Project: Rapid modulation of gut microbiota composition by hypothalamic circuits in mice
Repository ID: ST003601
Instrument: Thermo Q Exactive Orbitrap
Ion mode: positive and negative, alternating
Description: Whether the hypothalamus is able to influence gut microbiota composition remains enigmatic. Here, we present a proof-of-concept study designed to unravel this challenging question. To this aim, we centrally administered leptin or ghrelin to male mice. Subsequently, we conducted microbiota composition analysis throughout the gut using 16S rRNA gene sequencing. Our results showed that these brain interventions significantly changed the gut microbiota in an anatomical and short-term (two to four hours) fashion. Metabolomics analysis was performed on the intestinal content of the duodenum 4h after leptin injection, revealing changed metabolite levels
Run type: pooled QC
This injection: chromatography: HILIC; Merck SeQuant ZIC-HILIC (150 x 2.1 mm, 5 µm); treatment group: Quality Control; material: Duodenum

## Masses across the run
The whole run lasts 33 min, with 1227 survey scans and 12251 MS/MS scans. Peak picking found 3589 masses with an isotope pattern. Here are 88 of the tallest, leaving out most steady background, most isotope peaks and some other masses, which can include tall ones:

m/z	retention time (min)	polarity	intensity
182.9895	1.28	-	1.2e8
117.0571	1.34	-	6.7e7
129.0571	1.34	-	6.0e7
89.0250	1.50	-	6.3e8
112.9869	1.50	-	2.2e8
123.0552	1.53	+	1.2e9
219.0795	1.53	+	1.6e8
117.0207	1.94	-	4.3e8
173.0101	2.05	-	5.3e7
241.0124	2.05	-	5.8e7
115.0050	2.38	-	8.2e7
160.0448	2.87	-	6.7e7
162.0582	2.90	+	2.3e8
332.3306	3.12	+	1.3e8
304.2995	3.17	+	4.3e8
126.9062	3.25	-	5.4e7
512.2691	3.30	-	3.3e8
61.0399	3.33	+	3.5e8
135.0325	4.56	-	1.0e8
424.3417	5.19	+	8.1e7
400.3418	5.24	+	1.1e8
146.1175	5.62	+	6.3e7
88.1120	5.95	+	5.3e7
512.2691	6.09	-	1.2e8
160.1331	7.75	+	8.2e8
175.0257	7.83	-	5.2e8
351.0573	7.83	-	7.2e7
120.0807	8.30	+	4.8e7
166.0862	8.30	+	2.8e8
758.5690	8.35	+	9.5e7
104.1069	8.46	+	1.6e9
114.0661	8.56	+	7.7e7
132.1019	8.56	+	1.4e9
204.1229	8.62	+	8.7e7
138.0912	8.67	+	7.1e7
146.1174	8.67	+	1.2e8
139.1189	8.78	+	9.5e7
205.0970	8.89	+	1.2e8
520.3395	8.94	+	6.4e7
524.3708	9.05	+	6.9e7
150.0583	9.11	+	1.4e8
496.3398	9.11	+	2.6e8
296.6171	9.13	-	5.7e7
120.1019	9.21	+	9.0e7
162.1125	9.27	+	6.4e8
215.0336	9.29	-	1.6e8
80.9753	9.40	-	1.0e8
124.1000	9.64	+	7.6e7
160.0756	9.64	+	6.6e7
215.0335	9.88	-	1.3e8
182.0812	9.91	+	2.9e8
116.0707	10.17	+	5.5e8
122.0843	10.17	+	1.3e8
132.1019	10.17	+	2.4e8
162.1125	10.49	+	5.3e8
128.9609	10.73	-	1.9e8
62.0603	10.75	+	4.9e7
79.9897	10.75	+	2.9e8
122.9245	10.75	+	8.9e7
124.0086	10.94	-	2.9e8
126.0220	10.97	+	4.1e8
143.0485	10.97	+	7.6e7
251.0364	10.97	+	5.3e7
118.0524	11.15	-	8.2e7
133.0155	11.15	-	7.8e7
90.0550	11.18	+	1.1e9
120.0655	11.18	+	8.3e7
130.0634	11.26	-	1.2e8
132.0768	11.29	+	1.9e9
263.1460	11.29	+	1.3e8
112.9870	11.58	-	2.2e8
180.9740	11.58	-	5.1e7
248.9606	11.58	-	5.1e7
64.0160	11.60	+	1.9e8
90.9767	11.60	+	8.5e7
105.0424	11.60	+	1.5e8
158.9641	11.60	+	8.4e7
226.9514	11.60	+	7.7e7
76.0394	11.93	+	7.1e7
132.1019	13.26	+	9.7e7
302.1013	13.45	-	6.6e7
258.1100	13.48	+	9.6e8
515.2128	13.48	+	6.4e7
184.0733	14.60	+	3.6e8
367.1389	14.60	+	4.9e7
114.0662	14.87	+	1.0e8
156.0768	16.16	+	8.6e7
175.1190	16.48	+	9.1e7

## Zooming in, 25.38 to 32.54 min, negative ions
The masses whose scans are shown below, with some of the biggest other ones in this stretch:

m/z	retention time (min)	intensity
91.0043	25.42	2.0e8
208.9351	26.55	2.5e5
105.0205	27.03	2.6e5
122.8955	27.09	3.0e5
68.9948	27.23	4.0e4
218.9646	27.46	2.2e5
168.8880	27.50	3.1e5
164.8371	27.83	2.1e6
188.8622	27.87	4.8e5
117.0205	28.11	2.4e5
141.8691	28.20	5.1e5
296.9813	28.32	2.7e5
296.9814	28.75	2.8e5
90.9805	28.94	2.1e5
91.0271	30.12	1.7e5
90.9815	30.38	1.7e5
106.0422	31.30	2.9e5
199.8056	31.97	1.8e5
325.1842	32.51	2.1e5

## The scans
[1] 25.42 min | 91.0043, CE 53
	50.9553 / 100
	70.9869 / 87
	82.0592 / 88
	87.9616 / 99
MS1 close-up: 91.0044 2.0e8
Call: Reads as inorganic or metal-containing ion.

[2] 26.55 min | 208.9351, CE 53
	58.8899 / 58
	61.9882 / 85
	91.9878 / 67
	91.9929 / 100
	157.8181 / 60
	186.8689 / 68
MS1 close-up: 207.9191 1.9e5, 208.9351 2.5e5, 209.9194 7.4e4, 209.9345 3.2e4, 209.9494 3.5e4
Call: Reads as inorganic or metal-containing ion.

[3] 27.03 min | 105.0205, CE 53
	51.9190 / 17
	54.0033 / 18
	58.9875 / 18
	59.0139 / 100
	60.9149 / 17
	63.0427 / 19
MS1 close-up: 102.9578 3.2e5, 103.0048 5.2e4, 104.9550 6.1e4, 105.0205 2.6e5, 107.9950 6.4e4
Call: Neutral losses: CH2O2 to 59.0139. Low-mass fragments fit 59.0139 C2H3O2-. No confident formula. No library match.

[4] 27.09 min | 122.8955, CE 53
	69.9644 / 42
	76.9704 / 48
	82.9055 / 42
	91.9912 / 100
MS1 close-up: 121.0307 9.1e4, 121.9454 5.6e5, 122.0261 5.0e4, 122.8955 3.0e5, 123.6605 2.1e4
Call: Reads as inorganic or metal-containing ion.

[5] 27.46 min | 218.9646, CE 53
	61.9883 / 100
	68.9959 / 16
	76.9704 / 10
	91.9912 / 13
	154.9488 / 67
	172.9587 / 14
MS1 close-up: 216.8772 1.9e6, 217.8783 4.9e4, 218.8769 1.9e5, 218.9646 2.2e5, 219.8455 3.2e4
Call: Tentative composition C3H7O7S2-. This scan alone may not settle the call. Some main peaks are unassigned, so the spectrum may be mixed.

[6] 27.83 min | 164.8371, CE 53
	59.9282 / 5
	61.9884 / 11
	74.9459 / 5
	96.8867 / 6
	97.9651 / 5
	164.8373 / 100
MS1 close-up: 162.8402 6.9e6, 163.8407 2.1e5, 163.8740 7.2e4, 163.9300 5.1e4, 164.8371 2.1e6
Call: Reads as inorganic or metal-containing ion.

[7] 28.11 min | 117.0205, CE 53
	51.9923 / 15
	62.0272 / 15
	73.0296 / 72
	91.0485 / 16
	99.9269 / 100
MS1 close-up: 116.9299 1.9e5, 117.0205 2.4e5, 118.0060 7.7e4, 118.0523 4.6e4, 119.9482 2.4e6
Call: Neutral losses: CO2 to 73.0296. Low-mass fragments fit 73.0296 C3H5O2-. No confident formula. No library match.

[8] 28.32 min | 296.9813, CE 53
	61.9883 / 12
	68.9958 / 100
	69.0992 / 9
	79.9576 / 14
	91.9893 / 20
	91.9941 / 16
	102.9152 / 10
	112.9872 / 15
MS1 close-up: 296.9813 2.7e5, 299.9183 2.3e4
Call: The ion is C5H4F6NaO6-. This ion alone may not settle the call.

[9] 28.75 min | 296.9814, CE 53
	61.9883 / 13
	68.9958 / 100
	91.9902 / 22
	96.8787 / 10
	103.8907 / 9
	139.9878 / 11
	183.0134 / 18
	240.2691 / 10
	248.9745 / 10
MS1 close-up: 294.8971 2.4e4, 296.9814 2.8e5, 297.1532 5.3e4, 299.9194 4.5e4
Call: The ion is C5H4F6NaO6-. This ion alone may not settle the call.

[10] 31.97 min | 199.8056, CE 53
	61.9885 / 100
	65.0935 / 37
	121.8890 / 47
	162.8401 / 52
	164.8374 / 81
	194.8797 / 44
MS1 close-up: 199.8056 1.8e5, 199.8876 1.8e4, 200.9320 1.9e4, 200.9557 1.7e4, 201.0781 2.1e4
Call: Reads as inorganic or metal-containing ion.

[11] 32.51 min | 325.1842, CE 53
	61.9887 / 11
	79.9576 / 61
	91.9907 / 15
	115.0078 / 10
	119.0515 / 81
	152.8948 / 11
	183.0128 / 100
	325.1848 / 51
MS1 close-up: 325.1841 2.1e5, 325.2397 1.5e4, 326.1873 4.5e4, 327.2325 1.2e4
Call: The ion is C18H29O3S-.
Fragment ions:
- m/z 183.0128 C8H7O3S-
- m/z 325.1848 precursor

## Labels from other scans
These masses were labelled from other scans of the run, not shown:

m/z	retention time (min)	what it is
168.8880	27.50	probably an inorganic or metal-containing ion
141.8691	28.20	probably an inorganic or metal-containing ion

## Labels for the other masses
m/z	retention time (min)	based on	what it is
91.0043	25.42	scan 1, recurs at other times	probably an inorganic or metal-containing ion (perhaps background, or a peak's tail)
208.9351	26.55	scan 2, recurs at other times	probably an inorganic or metal-containing ion (perhaps background, or a peak's tail)
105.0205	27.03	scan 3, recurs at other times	not assigned (perhaps background, or a peak's tail)
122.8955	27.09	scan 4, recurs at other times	probably an inorganic or metal-containing ion (perhaps background, or a peak's tail)
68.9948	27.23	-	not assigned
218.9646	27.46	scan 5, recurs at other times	tentatively C3H7O7S2- (the spectrum may be mixed) (perhaps background, or a peak's tail)
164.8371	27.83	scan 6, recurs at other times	probably an inorganic or metal-containing ion (perhaps background, or a peak's tail)
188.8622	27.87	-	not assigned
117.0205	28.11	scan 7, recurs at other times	not assigned (perhaps background, or a peak's tail)
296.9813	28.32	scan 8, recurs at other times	probably C5H4F6NaO6- (perhaps background, or a peak's tail)
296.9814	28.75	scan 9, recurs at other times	probably C5H4F6NaO6- (perhaps background, or a peak's tail)
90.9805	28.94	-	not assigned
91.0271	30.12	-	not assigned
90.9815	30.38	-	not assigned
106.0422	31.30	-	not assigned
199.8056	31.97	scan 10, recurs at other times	probably an inorganic or metal-containing ion (perhaps background, or a peak's tail)
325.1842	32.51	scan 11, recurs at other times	C18H29O3S- (perhaps background, or a peak's tail)